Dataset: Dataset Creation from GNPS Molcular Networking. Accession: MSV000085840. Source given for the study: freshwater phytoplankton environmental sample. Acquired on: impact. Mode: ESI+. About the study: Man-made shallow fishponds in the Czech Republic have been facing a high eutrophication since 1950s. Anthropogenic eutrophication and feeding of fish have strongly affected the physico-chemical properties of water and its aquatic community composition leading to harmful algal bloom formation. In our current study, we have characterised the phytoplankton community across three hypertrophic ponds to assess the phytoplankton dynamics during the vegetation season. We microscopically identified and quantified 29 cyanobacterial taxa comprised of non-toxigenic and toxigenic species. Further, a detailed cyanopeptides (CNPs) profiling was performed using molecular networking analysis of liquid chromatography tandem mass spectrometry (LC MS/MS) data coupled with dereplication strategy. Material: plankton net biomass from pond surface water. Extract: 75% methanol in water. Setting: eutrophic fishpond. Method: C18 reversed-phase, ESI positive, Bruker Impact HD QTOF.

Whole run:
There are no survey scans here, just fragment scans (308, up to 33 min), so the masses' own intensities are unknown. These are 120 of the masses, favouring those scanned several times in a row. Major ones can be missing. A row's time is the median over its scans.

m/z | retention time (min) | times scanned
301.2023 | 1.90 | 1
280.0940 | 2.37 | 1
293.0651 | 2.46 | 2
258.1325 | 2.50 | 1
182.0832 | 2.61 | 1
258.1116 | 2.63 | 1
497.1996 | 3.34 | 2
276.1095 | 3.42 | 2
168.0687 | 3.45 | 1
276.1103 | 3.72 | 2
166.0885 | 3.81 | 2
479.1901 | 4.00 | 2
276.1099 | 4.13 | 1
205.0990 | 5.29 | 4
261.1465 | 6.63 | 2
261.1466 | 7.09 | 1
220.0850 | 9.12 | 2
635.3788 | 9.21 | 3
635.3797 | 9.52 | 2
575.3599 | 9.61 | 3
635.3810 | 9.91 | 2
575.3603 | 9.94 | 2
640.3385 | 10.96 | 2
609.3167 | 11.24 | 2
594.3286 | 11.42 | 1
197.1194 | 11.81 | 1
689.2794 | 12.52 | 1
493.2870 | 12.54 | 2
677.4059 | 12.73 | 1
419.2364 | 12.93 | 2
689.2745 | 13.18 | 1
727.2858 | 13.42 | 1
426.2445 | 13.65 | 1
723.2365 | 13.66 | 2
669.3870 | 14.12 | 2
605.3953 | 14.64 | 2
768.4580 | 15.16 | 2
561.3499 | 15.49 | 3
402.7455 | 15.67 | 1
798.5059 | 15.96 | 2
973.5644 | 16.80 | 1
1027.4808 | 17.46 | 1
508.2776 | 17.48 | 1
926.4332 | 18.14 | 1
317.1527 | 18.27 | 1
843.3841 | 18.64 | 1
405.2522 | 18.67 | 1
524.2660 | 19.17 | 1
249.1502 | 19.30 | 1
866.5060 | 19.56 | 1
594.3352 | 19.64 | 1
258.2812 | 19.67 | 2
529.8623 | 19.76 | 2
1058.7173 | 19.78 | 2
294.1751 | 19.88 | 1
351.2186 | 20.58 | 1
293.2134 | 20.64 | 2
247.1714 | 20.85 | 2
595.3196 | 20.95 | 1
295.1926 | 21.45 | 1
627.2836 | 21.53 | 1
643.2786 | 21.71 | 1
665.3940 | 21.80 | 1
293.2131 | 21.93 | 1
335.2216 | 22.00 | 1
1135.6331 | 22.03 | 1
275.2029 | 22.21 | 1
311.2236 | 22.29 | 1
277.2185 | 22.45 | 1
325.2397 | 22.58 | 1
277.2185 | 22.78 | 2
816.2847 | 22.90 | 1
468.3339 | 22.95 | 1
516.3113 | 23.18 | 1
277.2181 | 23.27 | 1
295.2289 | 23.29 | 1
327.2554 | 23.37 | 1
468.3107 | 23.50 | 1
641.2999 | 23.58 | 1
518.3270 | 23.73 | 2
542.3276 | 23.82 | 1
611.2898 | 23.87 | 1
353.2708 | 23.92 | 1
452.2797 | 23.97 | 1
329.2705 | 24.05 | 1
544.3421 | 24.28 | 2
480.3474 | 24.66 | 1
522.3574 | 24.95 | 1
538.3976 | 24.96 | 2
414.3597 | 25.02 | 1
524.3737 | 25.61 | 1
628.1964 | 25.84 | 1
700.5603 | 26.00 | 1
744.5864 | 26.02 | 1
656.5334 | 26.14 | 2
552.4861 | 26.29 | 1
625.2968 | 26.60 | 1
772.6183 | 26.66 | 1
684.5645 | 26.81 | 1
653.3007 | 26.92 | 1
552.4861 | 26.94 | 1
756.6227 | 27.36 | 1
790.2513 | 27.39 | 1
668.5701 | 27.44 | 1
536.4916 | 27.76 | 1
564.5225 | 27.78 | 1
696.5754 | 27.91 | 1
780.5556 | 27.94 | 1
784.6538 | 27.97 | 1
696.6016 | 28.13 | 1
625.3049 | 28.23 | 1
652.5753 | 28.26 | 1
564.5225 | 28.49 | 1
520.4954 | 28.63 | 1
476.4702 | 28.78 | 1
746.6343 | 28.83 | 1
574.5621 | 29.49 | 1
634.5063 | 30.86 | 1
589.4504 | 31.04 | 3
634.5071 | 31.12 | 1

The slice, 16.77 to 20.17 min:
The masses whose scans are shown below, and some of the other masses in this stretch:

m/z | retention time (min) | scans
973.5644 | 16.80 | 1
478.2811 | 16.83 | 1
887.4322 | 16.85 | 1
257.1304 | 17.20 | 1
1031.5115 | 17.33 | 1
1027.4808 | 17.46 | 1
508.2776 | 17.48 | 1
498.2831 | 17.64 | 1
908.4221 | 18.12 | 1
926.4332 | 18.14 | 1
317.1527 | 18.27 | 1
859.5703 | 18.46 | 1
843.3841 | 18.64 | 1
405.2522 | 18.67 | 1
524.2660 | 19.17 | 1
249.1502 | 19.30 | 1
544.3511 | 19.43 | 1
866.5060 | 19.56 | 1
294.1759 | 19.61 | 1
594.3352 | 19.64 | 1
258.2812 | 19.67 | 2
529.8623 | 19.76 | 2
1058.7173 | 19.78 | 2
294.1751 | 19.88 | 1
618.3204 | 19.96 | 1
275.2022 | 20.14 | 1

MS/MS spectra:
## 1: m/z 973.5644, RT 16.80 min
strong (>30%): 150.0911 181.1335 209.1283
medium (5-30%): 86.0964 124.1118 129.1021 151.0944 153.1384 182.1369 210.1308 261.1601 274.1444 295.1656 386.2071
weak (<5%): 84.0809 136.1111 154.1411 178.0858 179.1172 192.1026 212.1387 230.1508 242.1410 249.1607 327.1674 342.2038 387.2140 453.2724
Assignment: Low-mass fragments fit 153.1384 C9H17N2+, 124.1118 C8H14N+, 86.0964 C5H12N+.

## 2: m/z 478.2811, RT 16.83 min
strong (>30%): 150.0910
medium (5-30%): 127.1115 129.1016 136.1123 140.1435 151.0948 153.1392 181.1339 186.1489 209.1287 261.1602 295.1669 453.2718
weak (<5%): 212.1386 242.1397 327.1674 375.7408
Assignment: Low-mass fragments fit 153.1392 C9H17N2+, 140.1435 C9H18N+, 136.1123 C9H14N+.

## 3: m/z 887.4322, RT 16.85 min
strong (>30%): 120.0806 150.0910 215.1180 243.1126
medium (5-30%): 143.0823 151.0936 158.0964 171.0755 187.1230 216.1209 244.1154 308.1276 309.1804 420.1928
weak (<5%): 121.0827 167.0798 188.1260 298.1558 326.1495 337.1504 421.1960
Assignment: Low-mass fragments fit 171.0755 C7H11N2O3+, 158.0964 C11H12N+, 120.0806 C8H10N+.

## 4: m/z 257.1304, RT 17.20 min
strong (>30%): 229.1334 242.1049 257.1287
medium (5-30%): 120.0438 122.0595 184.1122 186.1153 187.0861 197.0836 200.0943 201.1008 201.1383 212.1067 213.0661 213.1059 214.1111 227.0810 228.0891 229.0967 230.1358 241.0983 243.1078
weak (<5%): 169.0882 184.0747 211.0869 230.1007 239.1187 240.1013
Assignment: Ion formula C15H17N2O2+; adduct and structure open. (p = 1.00).
Peak formulas, by exact mass:
  257.1287 = C15H17N2O2+ precursor
  242.1049 = C14H14N2O2+•
  241.0983 = C14H13N2O2+ (loss of CH4)
  229.1334 = C14H17N2O+ (loss of CO)
  229.0967 = C13H13N2O2+ (loss of C2H4)
  228.0891 = C13H12N2O2+•
  227.0810 = C13H11N2O2+ (loss of C2H6)
  213.0661 = C12H9N2O2+ (loss of C3H8)
  212.1067 = C14H14NO+ (loss of CH3NO)
  201.1383 = C13H17N2+ (loss of C2O2)
  200.0943 = C12H12N2O+•
  187.0861 = C11H11N2O+ (loss of C4H6O)
  184.1122 = C13H14N+ (loss of C2H3NO2)
  122.0595 = C7H8NO+
  120.0438 = C7H6NO+

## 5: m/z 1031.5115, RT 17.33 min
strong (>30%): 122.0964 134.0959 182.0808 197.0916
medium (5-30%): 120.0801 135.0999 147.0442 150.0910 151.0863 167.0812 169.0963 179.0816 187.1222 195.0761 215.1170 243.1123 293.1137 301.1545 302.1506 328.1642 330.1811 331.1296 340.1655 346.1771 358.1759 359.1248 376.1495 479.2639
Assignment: C52H71N8O14+; most likely C52H70N8O14 as [M+H]+. No structure assigned. (p = 0.76).
Peak formulas, by exact mass:
  340.1655 = C19H22N3O3+
  330.1811 = C18H24N3O3+
  328.1642 = C18H22N3O3+
  302.1506 = C16H20N3O3+
  301.1545 = C17H21N2O3+
  243.1123 = C14H15N2O2+
  215.1170 = C13H15N2O+
  197.0916 = C9H13N2O3+
  195.0761 = C9H11N2O3+
  187.1222 = C12H15N2+
  182.0808 = C9H12NO3+
  179.0816 = C9H11N2O2+
  169.0963 = C8H13N2O2+
  167.0812 = C8H11N2O2+
  151.0863 = C8H11N2O+
  150.0910 = C9H12NO+
  147.0442 = C9H7O2+
  134.0959 = C9H12N+
  122.0964 = C8H12N+
  120.0801 = C8H10N+

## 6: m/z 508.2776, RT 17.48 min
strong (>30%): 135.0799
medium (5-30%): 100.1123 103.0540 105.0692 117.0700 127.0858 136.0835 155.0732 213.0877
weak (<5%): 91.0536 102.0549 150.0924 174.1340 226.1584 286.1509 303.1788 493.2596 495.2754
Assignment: Low-mass fragments fit 117.0700 C9H9+, 105.0692 C8H9+, 103.0540 C8H7+, 100.1123 C6H14N+.

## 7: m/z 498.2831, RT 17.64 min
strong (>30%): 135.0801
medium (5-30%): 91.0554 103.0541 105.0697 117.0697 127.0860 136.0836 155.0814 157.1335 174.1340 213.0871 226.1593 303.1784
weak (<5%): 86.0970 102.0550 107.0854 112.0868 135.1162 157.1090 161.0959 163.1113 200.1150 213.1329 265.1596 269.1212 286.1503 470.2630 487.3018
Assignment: Candidate ion formulas, none certain: C24H40N3O8+ 0.21. Low-mass fragments fit 174.1340 C6H16N5O+, 157.1335 C8H17N2O+, 155.0814 C7H11N2O2+, 117.0697 C9H9+, 105.0697 C8H9+, 103.0541 C8H7+.

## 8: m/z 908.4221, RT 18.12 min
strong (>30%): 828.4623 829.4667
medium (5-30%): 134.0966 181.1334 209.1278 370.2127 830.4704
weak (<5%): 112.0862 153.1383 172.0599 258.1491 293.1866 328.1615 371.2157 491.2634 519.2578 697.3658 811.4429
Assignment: Ion formula probably C40H62N9O13S+. Another ion of the same compound would help confirm this. (p = 0.69).
Peak formulas, by exact mass:
  828.4623 = C40H62N9O10+ (loss of SO3)
  181.1334 = C10H17N2O+
  134.0966 = C9H12N+

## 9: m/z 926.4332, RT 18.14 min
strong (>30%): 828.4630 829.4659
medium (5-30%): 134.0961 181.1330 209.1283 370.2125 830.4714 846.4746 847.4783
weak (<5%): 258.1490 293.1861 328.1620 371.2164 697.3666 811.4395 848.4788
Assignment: [M+H]+ of C40H63N9O14S; a weak lead is Micropeptin MZ925, CCC(C)C1NC(=O)C(Cc2ccccc2)N(C)C(=O)C(C(C)CC)N2C(=O)C(CCC2O)NC(=O)C(CCCN=C(N)N)NC(=O)C(NC(=O)C(CO)OS(=O)(=O)O)C(C)OC1=O or something close to it. (p = 0.50).
Chance of each structure for C40H63N9O14S [M+H]+:
  Micropeptin MZ925, CCC(C)C1NC(=O)C(Cc2ccccc2)N(C)C(=O)C(C(C)CC)N2C(=O)C(CCC2O)NC(=O)C(CCCN=C(N)N)NC(=O)C(NC(=O)C(CO)OS(=O)(=O)O)C(C)OC1=O 0.13
  Cyanopeptolin S, CCC(C)C1NC(=O)C(Cc2ccccc2)N(C)C(=O)C(C(C)CC)N2C(=O)C(CCC2O)NC(=O)C(CCCN=C(N)N)NC(=O)C(NC(=O)C(O)COS(=O)(=O)O)C(C)OC1=O 0.07
  none of these 0.80
Peak formulas, by exact mass:
  846.4746 = C40H64N9O11+ (loss of SO3)
  828.4630 = C40H62N9O10+ (loss of H2O4S)
  181.1330 = C10H17N2O+
  134.0961 = C9H12N+

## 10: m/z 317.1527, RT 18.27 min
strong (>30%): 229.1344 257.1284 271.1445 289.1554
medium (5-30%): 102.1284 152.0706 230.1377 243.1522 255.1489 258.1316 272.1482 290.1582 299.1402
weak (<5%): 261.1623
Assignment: C17H21N2O4+; most likely C17H20N2O4 as [M+H]+. No structure assigned. (p = 0.88).
Peak formulas, by exact mass:
  299.1402 = C17H19N2O3+ (loss of H2O)
  289.1554 = C16H21N2O3+ (loss of CO)
  271.1445 = C16H19N2O2+ (loss of CH2O2)
  257.1284 = C15H17N2O2+ (loss of C2H4O2)
  255.1489 = C16H19N2O+ (loss of CH2O3)
  229.1344 = C14H17N2O+ (loss of C3H4O3)
  152.0706 = C8H10NO2+

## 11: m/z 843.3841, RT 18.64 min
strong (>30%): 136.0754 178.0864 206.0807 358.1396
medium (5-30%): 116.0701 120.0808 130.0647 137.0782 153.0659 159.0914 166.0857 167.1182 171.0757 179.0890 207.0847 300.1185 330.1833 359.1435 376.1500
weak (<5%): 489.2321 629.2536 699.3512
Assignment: Low-mass fragments fit 171.0757 C7H11N2O3+, 167.1182 C9H15N2O+, 159.0914 C10H11N2+, 153.0659 C7H9N2O2+, 130.0647 C9H8N+, 120.0808 C8H10N+, 116.0701 C5H10NO2+.

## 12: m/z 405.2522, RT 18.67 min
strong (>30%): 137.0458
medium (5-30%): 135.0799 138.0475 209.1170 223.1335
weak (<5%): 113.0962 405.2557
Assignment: Candidate ion formulas, none certain: C21H33N4O4+ 0.39.

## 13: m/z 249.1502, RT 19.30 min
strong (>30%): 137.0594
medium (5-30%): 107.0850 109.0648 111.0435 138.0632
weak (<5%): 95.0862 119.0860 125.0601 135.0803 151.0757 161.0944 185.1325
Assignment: Ion formula C15H21O3+; adduct and structure open. (p = 1.00).
Peak formulas, by exact mass:
  137.0594 = C8H9O2+
  111.0435 = C6H7O2+
  109.0648 = C7H9O+
  107.0850 = C8H11+

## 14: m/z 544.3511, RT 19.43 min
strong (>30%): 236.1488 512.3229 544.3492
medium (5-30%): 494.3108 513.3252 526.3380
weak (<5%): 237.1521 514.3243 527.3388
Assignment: Candidate ion formulas, none certain: C28H50NO9+ 0.89. If right, neutral C28H49NO9, [M+H]+. Assuming C28H50NO9+: fragment formulas: 526.3380 C28H48NO8+, 512.3229 C27H46NO8+, 494.3108 C27H44NO7+, 236.1488 C10H22NO5+. Losses from the precursor: CH4O to 512.3229.

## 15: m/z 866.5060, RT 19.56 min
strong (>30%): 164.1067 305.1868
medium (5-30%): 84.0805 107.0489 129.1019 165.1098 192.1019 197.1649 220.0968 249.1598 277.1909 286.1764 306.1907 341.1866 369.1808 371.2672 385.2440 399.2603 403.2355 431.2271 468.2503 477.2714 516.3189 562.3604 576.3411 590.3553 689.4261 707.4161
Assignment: [M+H]+ of C45H67N7O10; a weak lead is anabaenopeptin T, CCC(C)C(NC(=O)NC1CCCCNC(=O)C(C(C)CC)NC(=O)C(CCc2ccc(O)cc2)N(C)C(=O)C(CCc2ccc(O)cc2)NC(=O)C(C(C)C)NC1=O)C(=O)O or something close to it. (p = 0.55).
Peak formulas, by exact mass:
  341.1866 = C20H25N2O3+
  305.1868 = C17H25N2O3+
  277.1909 = C16H25N2O2+
  249.1598 = C14H21N2O2+
  220.0968 = C12H14NO3+
  197.1649 = C11H21N2O+
  192.1019 = C11H14NO2+
  164.1067 = C10H14NO+
  129.1019 = C6H13N2O+
  107.0489 = C7H7O+
  84.0805 = C5H10N+

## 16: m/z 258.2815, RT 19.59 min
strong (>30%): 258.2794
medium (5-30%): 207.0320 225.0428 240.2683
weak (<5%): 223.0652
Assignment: Ion formula probably C16H36NO+.

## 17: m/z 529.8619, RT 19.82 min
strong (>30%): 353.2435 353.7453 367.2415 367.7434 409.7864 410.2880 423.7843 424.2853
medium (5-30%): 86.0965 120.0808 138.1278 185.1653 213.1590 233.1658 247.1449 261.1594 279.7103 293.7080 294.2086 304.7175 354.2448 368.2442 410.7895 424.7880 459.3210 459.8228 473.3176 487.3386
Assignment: Low-mass fragments fit 138.1278 C9H16N+, 120.0808 C8H10N+, 86.0965 C5H12N+.

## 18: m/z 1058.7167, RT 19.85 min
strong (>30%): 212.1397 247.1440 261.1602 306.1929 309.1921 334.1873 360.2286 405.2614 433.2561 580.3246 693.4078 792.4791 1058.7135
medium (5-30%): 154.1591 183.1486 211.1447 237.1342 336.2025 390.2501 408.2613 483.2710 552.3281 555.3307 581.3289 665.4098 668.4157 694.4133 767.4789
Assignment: Low-mass fragments fit 154.1591 C10H20N+.

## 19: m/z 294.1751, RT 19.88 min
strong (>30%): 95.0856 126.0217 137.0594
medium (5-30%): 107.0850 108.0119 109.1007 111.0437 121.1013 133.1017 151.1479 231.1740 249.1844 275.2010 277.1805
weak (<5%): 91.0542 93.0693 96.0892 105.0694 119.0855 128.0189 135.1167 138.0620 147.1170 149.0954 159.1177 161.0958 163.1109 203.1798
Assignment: C13H28NO4S+; most likely C13H27NO4S as [M+H]+. No structure assigned. (p = 0.97). Likely class: Fatty Acyls.
Peak formulas, by exact mass:
  161.0958 = C11H13O+
  151.1479 = C11H19+
  149.0954 = C10H13O+
  147.1170 = C11H15+
  137.0594 = C8H9O2+
  135.1167 = C10H15+
  133.1017 = C10H13+
  126.0217 = C2H8NO3S+
  121.1013 = C9H13+
  119.0855 = C9H11+
  111.0437 = C6H7O2+
  109.1007 = C8H13+
  108.0119 = C2H6NO2S+
  107.0850 = C8H11+
  105.0694 = C8H9+
  95.0856 = C7H11+
  93.0693 = C7H9+

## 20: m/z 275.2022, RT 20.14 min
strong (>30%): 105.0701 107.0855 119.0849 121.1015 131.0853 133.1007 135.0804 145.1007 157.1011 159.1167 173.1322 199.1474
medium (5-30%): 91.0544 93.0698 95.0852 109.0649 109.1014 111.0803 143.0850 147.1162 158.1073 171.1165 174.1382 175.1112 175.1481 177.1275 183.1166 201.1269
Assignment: Ion formula C18H27O2+; adduct and structure open. (p = 1.00).
Peak formulas, by exact mass:
  201.1269 = C14H17O+ (loss of C4H10O)
  199.1474 = C15H19+ (loss of C3H8O2)
  177.1275 = C12H17O+ (loss of C6H10O)
  175.1481 = C13H19+
  175.1112 = C12H15O+
  173.1322 = C13H17+
  171.1165 = C13H15+
  159.1167 = C12H15+
  157.1011 = C12H13+
  147.1162 = C11H15+
  145.1007 = C11H13+
  143.0850 = C11H11+
  135.0804 = C9H11O+
  133.1007 = C10H13+
  131.0853 = C10H11+
  121.1015 = C9H13+
  119.0849 = C9H11+
  111.0803 = C7H11O+
  109.1014 = C8H13+
  109.0649 = C7H9O+
  107.0855 = C8H11+
  105.0701 = C8H9+
  95.0852 = C7H11+
  93.0698 = C7H9+
  91.0544 = C7H7+

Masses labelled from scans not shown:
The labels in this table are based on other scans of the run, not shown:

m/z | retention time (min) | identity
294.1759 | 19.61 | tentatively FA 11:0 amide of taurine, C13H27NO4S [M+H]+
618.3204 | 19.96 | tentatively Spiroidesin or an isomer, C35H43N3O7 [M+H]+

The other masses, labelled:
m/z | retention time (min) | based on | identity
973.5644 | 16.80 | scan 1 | unknown
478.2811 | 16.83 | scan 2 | unknown
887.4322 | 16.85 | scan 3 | unknown
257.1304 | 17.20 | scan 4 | C15H17N2O2+
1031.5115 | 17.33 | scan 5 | probably C52H70N8O14 [M+H]+
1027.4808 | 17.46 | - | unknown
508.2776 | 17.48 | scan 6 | unknown
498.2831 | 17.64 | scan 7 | unknown
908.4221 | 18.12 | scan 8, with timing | probably [M+H-H2O]+ of the molecule that gives 926.4332 (tentatively Micropeptin MZ925 or an isomer)
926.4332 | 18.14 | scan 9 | tentatively Micropeptin MZ925 or an isomer, C40H63N9O14S [M+H]+
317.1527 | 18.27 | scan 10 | probably C17H20N2O4 [M+H]+
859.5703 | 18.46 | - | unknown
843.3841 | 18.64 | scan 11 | unknown
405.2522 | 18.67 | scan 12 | unknown
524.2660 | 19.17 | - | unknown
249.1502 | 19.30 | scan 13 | C15H21O3+
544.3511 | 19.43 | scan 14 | unknown
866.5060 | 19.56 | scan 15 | tentatively anabaenopeptin T or an isomer, C45H67N7O10 [M+H]+
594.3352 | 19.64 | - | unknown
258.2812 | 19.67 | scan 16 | tentatively C16H36NO+
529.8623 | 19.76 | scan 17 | unknown
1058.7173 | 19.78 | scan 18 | unknown
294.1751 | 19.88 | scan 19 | probably C13H27NO4S [M+H]+
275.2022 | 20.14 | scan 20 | C18H27O2+

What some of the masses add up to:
- At 18.14 min, 2 masses probably come from one molecule, tentatively Micropeptin MZ925 or an isomer (C40H63N9O14S): 926.4332 [M+H]+ and 908.4221 [M+H-H2O]+.